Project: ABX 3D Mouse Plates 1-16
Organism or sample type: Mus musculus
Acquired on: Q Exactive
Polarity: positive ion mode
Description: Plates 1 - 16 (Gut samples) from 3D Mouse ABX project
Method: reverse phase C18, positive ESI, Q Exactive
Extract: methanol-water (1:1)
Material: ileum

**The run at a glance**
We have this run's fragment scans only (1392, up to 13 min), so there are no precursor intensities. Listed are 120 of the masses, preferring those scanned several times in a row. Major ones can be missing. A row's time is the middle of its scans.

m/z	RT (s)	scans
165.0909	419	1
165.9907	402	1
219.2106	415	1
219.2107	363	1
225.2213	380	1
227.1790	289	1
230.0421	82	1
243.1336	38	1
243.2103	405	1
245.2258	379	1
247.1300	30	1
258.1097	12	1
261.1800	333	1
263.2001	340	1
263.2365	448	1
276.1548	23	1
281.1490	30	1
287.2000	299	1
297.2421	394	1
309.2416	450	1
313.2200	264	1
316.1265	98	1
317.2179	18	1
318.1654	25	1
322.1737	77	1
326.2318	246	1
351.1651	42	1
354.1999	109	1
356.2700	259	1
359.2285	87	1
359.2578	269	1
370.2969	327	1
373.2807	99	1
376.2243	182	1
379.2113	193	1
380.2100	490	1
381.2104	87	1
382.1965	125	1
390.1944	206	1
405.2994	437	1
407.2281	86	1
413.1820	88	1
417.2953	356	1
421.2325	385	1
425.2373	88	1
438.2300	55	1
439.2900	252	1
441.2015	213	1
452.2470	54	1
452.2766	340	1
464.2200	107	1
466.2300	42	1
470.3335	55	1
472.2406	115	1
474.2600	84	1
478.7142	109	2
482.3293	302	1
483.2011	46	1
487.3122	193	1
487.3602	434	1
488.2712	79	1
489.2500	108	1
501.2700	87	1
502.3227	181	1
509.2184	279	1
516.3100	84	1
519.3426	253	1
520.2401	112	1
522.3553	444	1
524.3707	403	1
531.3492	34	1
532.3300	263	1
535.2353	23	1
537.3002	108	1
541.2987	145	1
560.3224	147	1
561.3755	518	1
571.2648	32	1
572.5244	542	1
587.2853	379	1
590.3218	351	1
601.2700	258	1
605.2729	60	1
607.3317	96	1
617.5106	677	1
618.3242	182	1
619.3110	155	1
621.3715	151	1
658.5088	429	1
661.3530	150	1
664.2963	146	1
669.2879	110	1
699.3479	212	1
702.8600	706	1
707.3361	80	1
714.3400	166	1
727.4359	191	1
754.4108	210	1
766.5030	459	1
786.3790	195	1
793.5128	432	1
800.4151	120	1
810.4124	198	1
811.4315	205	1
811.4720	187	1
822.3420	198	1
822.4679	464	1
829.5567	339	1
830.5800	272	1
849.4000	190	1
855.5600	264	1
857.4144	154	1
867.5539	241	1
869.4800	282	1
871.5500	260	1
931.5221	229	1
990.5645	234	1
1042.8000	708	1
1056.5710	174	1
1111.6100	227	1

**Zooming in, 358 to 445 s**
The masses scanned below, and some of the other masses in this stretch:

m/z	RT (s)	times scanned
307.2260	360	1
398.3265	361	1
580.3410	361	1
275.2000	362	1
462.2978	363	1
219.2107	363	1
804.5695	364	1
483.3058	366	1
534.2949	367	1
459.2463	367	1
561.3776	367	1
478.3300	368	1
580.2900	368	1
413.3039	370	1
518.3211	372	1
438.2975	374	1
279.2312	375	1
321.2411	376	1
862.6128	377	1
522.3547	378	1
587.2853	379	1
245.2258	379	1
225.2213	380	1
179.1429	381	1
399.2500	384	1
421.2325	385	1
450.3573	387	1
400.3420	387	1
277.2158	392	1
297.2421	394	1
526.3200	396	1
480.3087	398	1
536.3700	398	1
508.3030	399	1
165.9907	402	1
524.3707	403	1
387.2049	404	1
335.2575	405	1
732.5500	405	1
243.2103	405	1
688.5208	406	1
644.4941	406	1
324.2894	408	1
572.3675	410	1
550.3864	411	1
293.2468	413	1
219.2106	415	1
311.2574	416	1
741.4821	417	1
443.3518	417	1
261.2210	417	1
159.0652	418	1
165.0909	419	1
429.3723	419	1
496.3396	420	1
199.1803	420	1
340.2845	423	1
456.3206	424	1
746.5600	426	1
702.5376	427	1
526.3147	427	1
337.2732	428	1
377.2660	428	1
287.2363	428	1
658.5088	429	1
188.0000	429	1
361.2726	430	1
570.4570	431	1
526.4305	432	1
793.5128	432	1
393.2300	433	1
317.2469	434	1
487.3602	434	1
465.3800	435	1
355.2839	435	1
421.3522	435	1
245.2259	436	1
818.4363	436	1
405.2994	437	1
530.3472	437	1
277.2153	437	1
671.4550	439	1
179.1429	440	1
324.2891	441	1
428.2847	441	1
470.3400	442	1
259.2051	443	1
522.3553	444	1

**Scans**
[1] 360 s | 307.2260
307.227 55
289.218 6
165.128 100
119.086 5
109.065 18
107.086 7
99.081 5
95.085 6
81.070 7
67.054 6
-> Composition C19H31O3+; not identified further. (p = 1.00).
Peak formulas, by exact mass: 67.054 = C5H7+; 81.070 = C6H9+; 95.085 = C7H11+; 99.081 = C6H11O+; 107.086 = C8H11+; 109.065 = C7H9O+; 119.086 = C9H11+; 165.128 = C11H17O+; 307.227 = C19H31O3+ (precursor)

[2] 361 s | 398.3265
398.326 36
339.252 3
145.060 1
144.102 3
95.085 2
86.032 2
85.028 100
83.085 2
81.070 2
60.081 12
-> [M+H]+ of CAR 16:1, C23H43NO4 (rule-based lipid annotation).
Peak formulas, by exact mass: 60.081 = C3H10N+; 85.028 = C4H5O2+; 398.326 = C23H44NO4+ (precursor)

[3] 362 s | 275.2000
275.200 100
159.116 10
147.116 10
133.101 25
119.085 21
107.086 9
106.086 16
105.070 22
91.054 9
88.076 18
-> Low-mass fragments fit 159.116 C12H15+, 147.116 C11H15+, 133.101 C10H13+, 119.085 C9H11+, 107.086 C8H11+, 105.070 C8H9+, 91.054 C7H7+. Often a marker: 91.054 (benzyl or tropylium); isomers are possible.

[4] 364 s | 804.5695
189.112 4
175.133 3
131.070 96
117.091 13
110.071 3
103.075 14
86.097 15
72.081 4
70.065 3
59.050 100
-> Tentative composition C39H82NO15+. (p = 0.69).
Peak formulas, by exact mass: 59.050 = C3H7O+; 103.075 = C5H11O2+; 117.091 = C6H13O2+; 131.070 = C6H11O3+; 189.112 = C9H17O4+
Ranked candidates for C39H78O15 [M+NH4]+: 11% CC(O)COC(C)COC(C)COC(C)COC(C)COC(C)COC(C)COC(C)COC(C)COC(C)COC(C)COC(C)COC(C)C(=O)O (in silico); 6% CC(O)COC(C)COC(C)COC(C)COC(C)COC(C)COC(C)COC(C)COC(C)COC(C)COC(C)COC(C)COCCC(=O)O; 83% other

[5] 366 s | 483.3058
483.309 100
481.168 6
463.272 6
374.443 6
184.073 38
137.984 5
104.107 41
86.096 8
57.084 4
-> Low-mass fragments fit 104.107 C5H14NO+, 86.096 C5H12N+. Often a marker: 104.107 (choline); isomers are possible.

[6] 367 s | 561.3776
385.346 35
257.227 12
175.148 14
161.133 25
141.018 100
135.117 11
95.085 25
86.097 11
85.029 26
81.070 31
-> Precursor loses C6H8O6 to 385.346. Low-mass fragments fit 161.133 C12H17+, 141.018 C6H5O4+, 135.117 C10H15+, 95.085 C7H11+, 86.097 C5H12N+, 85.029 C4H5O2+, 81.070 C6H9+.

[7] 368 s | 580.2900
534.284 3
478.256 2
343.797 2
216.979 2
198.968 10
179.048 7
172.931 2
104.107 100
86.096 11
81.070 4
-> Low-mass fragments fit 104.107 C5H14NO+, 86.096 C5H12N+. Often a marker: 104.107 (choline); isomers are possible. Candidate ion formulas, none certain: C25H46N3O10S+, score 0.13.

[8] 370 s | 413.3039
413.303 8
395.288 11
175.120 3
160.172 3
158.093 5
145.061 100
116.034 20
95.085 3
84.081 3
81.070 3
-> Tentative composition C27H41O3+. This spectrum alone may not be enough to confirm it. Much of the strong signal is not assigned to this ion.

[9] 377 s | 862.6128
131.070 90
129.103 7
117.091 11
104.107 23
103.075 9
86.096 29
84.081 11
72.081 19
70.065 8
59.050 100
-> Low-mass fragments fit 131.070 C6H11O3+, 117.091 C6H13O2+, 104.107 C5H14NO+, 86.096 C5H12N+, 84.081 C5H10N+, 72.081 C4H10N+, 70.065 C4H8N+, 59.050 C3H7O+. Often a marker: 104.107 (choline), 86.096 (leucine or isoleucine immonium); isomers are possible.

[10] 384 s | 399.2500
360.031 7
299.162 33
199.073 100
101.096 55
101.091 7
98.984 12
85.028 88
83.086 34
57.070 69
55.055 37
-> C18H39O7P, seen as [M+H]+; assigned to Tri(butoxyethyl)phosphate, CCCCOCCOP(=O)(OCCOCCCC)OCCOCCCC. (p = 0.94).
Peak formulas, by exact mass: 55.055 = C4H7+; 57.070 = C4H9+; 83.086 = C6H11+; 85.028 = C4H5O2+; 98.984 = H4O4P+; 101.096 = C6H13O+; 199.073 = C6H16O5P+; 299.162 = C12H28O6P+
Ranked candidates for C18H39O7P [M+H]+: 94% Tri(butoxyethyl)phosphate, CCCCOCCOP(=O)(OCCOCCCC)OCCOCCCC; 6% other

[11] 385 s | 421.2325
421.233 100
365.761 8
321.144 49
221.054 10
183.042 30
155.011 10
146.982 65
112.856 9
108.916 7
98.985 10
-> Elutes with scan 10, and together they fit one molecule, C18H39O7P, as [M+H]+ there and [M+Na]+ here. [M+Na]+ of C18H39O7P, probably Tri(butoxyethyl)phosphate, CCCCOCCOP(=O)(OCCOCCCC)OCCOCCCC. (p = 0.83).
Peak formulas, by exact mass: 146.982 = C2H5NaO4P+; 321.144 = C12H27NaO6P+; 421.233 = C18H39NaO7P+ (precursor)
Ranked candidates for C18H39O7P [M+Na]+: 83% Tri(butoxyethyl)phosphate, CCCCOCCOP(=O)(OCCOCCCC)OCCOCCCC; 3% tris[2-(2-methylpropoxy)ethyl] phosphate, CC(C)COCCOP(=O)(OCCOCC(C)C)OCCOCC(C)C; 14% other

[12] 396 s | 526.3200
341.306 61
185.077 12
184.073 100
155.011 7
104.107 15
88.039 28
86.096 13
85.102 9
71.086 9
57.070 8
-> Low-mass fragments fit 104.107 C5H14NO+, 88.039 C3H6NO2+, 86.096 C5H12N+, 85.102 C6H13+, 71.086 C5H11+, 57.070 C4H9+. Often a marker: 104.107 (choline); isomers are possible.

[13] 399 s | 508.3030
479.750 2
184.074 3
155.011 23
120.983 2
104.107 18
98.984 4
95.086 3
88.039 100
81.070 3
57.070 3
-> Tentative composition C24H47NO8P+. (p = 0.81).
Peak formulas, by exact mass: 88.039 = C3H6NO2+; 98.984 = H4O4P+; 104.107 = C5H14NO+; 155.011 = C3H8O5P+

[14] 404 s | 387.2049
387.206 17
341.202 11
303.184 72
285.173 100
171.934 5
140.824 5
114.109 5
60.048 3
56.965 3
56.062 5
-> Candidate ion formulas, none certain: C25H27N2O2+, score 0.22.

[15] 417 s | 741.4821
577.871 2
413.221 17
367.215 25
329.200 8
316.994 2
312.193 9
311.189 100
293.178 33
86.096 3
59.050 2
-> Candidate ion formulas, none certain: C46H65N2O6+, score 0.09.

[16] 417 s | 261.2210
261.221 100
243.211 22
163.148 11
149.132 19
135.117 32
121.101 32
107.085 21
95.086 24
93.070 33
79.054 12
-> Composition C18H29O+; not identified further. (p = 1.00).
Peak formulas, by exact mass: 79.054 = C6H7+; 93.070 = C7H9+; 95.086 = C7H11+; 107.085 = C8H11+; 121.101 = C9H13+; 135.117 = C10H15+; 149.132 = C11H17+; 163.148 = C12H19+ (C6H10O lost); 243.211 = C18H27+ (H2O lost); 261.221 = C18H29O+ (precursor)

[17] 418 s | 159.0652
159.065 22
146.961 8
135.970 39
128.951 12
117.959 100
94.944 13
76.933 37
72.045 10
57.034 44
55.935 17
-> C7H11O4+; most likely C7H10O4 as [M+H]+. No structure assigned.

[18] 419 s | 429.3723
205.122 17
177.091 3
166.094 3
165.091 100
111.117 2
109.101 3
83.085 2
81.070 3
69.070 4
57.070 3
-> Composition C29H49O2+; not identified further. (p = 0.98).
Peak formulas, by exact mass: 165.091 = C10H13O2+; 205.122 = C13H17O2+
Ranked candidates for C29H48O2 [M+H]+: 26% Cc1c(C)c2c(c(C)c1O)CCC(C)(C=CCC(C)CCCC(C)CCCC(C)C)O2; 74% other

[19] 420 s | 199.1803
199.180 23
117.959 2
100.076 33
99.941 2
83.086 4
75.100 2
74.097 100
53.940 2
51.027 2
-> C11H23N2O+; most likely C11H22N2O as [M+H]+. No structure assigned. (p = 0.95). Class: Organic carbonic acids and derivatives.
Peak formulas, by exact mass: 74.097 = C4H12N+; 100.076 = C5H10NO+ (C6H13N lost); 199.180 = C11H23N2O+ (precursor)
Ranked candidates for C11H22N2O [M+H]+: 20% 3-cyclohexyl-1,1-diethylurea, CCN(CC)C(=O)NC1CCCCC1; 80% other

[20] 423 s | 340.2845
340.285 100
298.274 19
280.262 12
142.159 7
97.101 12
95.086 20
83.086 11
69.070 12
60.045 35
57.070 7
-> Composition C20H38NO3+; not identified further. (p = 1.00).
Peak formulas, by exact mass: 57.070 = C4H9+; 60.045 = C2H6NO+; 69.070 = C5H9+; 83.086 = C6H11+; 95.086 = C7H11+; 97.101 = C7H13+; 142.159 = C9H20N+; 298.274 = C18H36NO2+ (C2H2O lost); 340.285 = C20H38NO3+ (precursor)

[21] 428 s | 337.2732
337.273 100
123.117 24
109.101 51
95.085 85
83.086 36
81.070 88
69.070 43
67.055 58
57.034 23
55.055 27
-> Composition C21H37O3+; not identified further. (p = 1.00).
Peak formulas, by exact mass: 55.055 = C4H7+; 57.034 = C3H5O+; 67.055 = C5H7+; 69.070 = C5H9+; 81.070 = C6H9+; 83.086 = C6H11+; 95.085 = C7H11+; 109.101 = C8H13+; 123.117 = C9H15+; 337.273 = C21H37O3+ (precursor)

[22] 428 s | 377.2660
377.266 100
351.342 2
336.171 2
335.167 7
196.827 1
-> Tentative composition C21H38NaO4+. This ion alone may not settle the call.

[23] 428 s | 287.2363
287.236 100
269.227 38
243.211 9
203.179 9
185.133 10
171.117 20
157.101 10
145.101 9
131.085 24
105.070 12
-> Composition C20H31O+; not identified further. (p = 1.00).
Peak formulas, by exact mass: 105.070 = C8H9+; 131.085 = C10H11+; 145.101 = C11H13+; 157.101 = C12H13+; 171.117 = C13H15+; 185.133 = C14H17+; 203.179 = C15H23+ (C5H8O lost); 243.211 = C18H27+ (C2H4O lost); 269.227 = C20H29+ (H2O lost); 287.236 = C20H31O+ (precursor)

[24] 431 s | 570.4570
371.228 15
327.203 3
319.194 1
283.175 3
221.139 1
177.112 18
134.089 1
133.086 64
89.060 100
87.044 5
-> C29H64NO9+; most likely C29H60O9 as [M+NH4]+. No structure assigned. (p = 0.96). Class: Organooxygen compounds.
Peak formulas, by exact mass: 87.044 = C4H7O2+; 89.060 = C4H9O2+; 133.086 = C6H13O3+; 177.112 = C8H17O4+; 371.228 = C16H35O9+
Ranked candidates for C29H60O9 [M+NH4]+: 26% CCCCCCCCCCCC(C)OCCOCCOCCOCCOCCOCCOCCOCCO; 14% CCCCCCCCCCCCCOCCOCCOCCOCCOCCOCCOCCOCCO; 4% CCCCCCCCCCC(CC)OCCOCCOCCOCCOCCOCCOCCOCCO (in silico); 3% CCCCCCC(CCCCCC)OCCOCCOCCOCCOCCOCCOCCOCCO (in silico); 53% other

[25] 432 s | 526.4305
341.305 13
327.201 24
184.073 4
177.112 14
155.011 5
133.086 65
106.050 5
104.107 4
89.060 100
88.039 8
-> C27H60NO8+; most likely C27H56O8 as [M+NH4]+. No structure assigned. (p = 0.97). Class: Organooxygen compounds.
Peak formulas, by exact mass: 327.201 = C14H31O8+
Ranked candidates for C27H56O8 [M+NH4]+: 19% CCCCCCCCCCCCCOCCOCCOCCOCCOCCOCCOCCO; 10% CCCCCCCCCCCC(C)OCCOCCOCCOCCOCCOCCOCCO (in silico); 71% other

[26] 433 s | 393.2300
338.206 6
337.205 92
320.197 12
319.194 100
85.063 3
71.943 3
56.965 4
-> Candidate ion formulas, none certain: C19H37O6S+, score 0.08; C22H34ClN2O2+, score 0.08.

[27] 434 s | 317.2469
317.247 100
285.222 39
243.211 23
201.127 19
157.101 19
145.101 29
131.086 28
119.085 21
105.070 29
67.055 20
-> Composition C21H33O2+; not identified further. (p = 1.00).
Peak formulas, by exact mass: 67.055 = C5H7+; 105.070 = C8H9+; 119.085 = C9H11+; 131.086 = C10H11+; 145.101 = C11H13+; 157.101 = C12H13+; 201.127 = C14H17O+; 243.211 = C18H27+ (C3H6O2 lost); 285.222 = C20H29O+ (CH4O lost); 317.247 = C21H33O2+ (precursor)

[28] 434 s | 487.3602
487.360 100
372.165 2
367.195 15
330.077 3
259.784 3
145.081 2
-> Composition C25H52NaO7+; not identified further. This ion alone may not settle the call.

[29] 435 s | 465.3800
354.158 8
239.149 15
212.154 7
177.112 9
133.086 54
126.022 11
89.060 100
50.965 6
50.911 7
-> C25H53O7+; most likely C25H52O7 as [M+H]+. No structure assigned. (p = 0.95).
Peak formulas, by exact mass: 239.149 = C10H23O6+
Ranked candidates for C25H52O7 [M+H]+: 18% CCCCCCCCCCCCCOCCOCCOCCOCCOCCOCCO; 9% CCCCCCCCCCCC(C)OCCOCCOCCOCCOCCOCCO (in silico); 73% other

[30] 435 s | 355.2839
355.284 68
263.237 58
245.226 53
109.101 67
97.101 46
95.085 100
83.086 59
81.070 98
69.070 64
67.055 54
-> C21H39O4+; most likely C21H38O4 as [M+H]+. No structure assigned. (p = 0.95).
Peak formulas, by exact mass: 67.055 = C5H7+; 69.070 = C5H9+; 81.070 = C6H9+; 83.086 = C6H11+; 95.085 = C7H11+; 97.101 = C7H13+; 109.101 = C8H13+; 245.226 = C18H29+; 263.237 = C18H31O+ (C3H8O3 lost); 355.284 = C21H39O4+ (precursor)

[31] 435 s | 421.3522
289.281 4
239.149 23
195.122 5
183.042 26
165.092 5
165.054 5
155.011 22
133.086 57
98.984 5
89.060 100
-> C23H49O6+; most likely C23H48O6 as [M+H]+. No structure assigned. (p = 0.95). Class: Organooxygen compounds.
Peak formulas, by exact mass: 165.092 = C10H13O2+; 195.122 = C8H19O5+; 239.149 = C10H23O6+
Ranked candidates for C23H48O6 [M+H]+: 12% 2-[2-[2-[2-(2-tridecoxyethoxy)ethoxy]ethoxy]ethoxy]ethanol, CCCCCCCCCCCCCOCCOCCOCCOCCOCCO; 3% CCCCCCCCCCCC(C)OCCOCCOCCOCCOCCO (in silico); 85% other

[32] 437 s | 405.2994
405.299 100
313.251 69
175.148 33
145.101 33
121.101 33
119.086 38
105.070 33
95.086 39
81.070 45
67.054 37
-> Composition C25H41O4+; not identified further. (p = 1.00). Class: Glycerolipids.
Peak formulas, by exact mass: 67.054 = C5H7+; 81.070 = C6H9+; 95.086 = C7H11+; 105.070 = C8H9+; 119.086 = C9H11+; 121.101 = C9H13+; 145.101 = C11H13+; 175.148 = C13H19+; 405.299 = C25H41O4+ (precursor)

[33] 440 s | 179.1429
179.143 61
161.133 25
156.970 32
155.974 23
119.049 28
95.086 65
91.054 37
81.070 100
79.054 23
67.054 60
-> Composition C12H19O+; not identified further. (p = 0.99).
Peak formulas, by exact mass: 67.054 = C5H7+; 79.054 = C6H7+; 81.070 = C6H9+ (C6H10O lost); 91.054 = C7H7+ (C5H12O lost); 95.086 = C7H11+ (C5H8O lost); 161.133 = C12H17+ (H2O lost); 179.143 = C12H19O+ (precursor)

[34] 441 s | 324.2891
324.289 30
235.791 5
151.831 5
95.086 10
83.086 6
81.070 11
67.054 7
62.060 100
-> Fragments are those of a N-acylethanolamine. Mass fits NAE 18:2, C20H37NO2, as [M+H]+.
Peak formulas, by exact mass: 62.060 = C2H8NO+; 67.054 = C5H7+; 81.070 = C6H9+; 83.086 = C6H11+; 95.086 = C7H11+; 324.289 = C20H38NO2+ (precursor)

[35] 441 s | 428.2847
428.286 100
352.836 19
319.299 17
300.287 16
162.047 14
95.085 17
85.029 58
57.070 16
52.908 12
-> Low-mass fragments fit 95.085 C7H11+, 85.029 C4H5O2+, 57.070 C4H9+.

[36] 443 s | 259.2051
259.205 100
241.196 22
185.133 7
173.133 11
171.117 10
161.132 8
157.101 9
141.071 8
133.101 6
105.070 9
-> Composition C18H27O+; not identified further. (p = 0.99).
Peak formulas, by exact mass: 105.070 = C8H9+; 133.101 = C10H13+; 157.101 = C12H13+; 161.132 = C12H17+ (C6H10O lost); 171.117 = C13H15+ (C5H12O lost); 173.133 = C13H17+ (C5H10O lost); 185.133 = C14H17+ (C4H10O lost); 241.196 = C18H25+ (H2O lost); 259.205 = C18H27O+ (precursor)
Ranked candidates for C18H26O [M+H]+: 11% CC12CCC3C4CCCC=C4CCC3C1CCC2=O; 3% Cc1ccc2c(c1)C1(C)CCC(O)C(C)(C)C1CC2; 86% other

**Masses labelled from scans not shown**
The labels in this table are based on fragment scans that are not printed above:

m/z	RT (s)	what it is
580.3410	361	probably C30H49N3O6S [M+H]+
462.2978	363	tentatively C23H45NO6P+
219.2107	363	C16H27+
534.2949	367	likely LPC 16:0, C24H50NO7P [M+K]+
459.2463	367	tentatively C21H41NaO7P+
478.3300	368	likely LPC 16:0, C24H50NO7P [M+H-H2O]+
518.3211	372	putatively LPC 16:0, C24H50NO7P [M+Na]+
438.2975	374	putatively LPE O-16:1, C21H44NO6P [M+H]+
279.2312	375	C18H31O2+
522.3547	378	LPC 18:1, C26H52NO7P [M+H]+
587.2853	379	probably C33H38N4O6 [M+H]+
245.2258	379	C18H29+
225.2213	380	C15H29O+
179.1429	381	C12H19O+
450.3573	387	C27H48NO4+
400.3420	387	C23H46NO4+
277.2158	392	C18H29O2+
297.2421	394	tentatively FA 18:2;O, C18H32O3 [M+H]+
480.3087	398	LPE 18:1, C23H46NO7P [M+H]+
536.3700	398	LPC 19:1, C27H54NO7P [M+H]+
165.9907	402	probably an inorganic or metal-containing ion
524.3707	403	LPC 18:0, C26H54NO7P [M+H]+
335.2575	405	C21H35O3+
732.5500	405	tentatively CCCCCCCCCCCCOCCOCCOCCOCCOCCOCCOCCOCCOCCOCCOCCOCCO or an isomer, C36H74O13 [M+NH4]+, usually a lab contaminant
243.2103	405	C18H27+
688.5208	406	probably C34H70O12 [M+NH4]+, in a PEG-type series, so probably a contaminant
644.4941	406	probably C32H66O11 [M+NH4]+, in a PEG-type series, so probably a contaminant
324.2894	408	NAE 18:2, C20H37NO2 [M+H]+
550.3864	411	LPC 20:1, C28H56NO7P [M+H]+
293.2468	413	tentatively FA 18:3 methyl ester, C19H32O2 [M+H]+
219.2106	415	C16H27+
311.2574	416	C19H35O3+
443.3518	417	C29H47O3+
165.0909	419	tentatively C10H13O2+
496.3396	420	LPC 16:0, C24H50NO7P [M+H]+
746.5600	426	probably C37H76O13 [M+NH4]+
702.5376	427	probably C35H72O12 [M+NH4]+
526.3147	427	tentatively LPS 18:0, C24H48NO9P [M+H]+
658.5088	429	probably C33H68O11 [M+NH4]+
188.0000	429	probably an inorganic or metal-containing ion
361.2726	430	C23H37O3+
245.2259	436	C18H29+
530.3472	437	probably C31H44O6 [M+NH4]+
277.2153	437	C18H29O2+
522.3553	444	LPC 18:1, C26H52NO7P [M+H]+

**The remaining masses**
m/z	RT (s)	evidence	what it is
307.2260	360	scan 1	C19H31O3+
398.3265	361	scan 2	CAR 16:1, C23H43NO4 [M+H]+
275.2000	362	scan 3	unlabelled
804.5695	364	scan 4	tentatively C39H82NO15+
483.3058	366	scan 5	unlabelled
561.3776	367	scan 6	unlabelled
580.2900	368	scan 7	unlabelled
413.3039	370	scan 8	tentatively C27H41O3+ (the spectrum may be mixed)
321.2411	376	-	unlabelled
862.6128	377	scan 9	unlabelled
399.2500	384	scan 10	Tri(butoxyethyl)phosphate, C18H39O7P [M+H]+, usually a lab contaminant
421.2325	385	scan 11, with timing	probably [M+Na]+ of the molecule that gives 399.2500 (Tri(butoxyethyl)phosphate), usually a lab contaminant
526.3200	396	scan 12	unlabelled
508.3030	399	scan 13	tentatively C24H47NO8P+
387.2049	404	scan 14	unlabelled
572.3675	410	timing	probably [M+Na]+ of the molecule that gives 550.3864 (LPC 20:1)
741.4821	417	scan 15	unlabelled
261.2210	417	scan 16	C18H29O+
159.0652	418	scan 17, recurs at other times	probably C7H10O4 [M+H]+ (perhaps background, or a peak's tail)
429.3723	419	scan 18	C29H49O2+
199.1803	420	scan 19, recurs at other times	probably C11H22N2O [M+H]+ (perhaps background, or a peak's tail)
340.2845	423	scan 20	C20H38NO3+
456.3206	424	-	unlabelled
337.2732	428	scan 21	C21H37O3+
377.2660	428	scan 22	tentatively C21H38NaO4+
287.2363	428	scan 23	C20H31O+
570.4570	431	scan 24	probably C29H60O9 [M+NH4]+
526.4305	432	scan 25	probably C27H56O8 [M+NH4]+
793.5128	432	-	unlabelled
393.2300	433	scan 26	unlabelled
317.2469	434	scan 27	C21H33O2+
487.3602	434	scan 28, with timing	probably [M+Na]+ of the molecule that gives 465.3800 (C25H52O7)
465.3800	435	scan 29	probably C25H52O7 [M+H]+
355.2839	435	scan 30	probably C21H38O4 [M+H]+
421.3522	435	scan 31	probably C23H48O6 [M+H]+
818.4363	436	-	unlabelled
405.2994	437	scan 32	C25H41O4+
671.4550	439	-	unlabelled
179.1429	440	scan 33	C12H19O+
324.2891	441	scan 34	NAE 18:2, C20H37NO2 [M+H]+
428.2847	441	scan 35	unlabelled
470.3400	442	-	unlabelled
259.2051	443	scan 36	C18H27O+

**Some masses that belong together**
- At 384 s, 2 masses probably come from one molecule, Tri(butoxyethyl)phosphate (C18H39O7P), usually a lab contaminant: 399.2500 [M+H]+ and 421.2325 [M+Na]+.
- At 411 s, 2 masses probably come from one molecule, LPC 20:1 (C28H56NO7P): 550.3864 [M+H]+ and 572.3675 [M+Na]+.
- At 435 s, 2 masses probably come from one molecule, C25H52O7: 465.3800 [M+H]+ and 487.3602 [M+Na]+.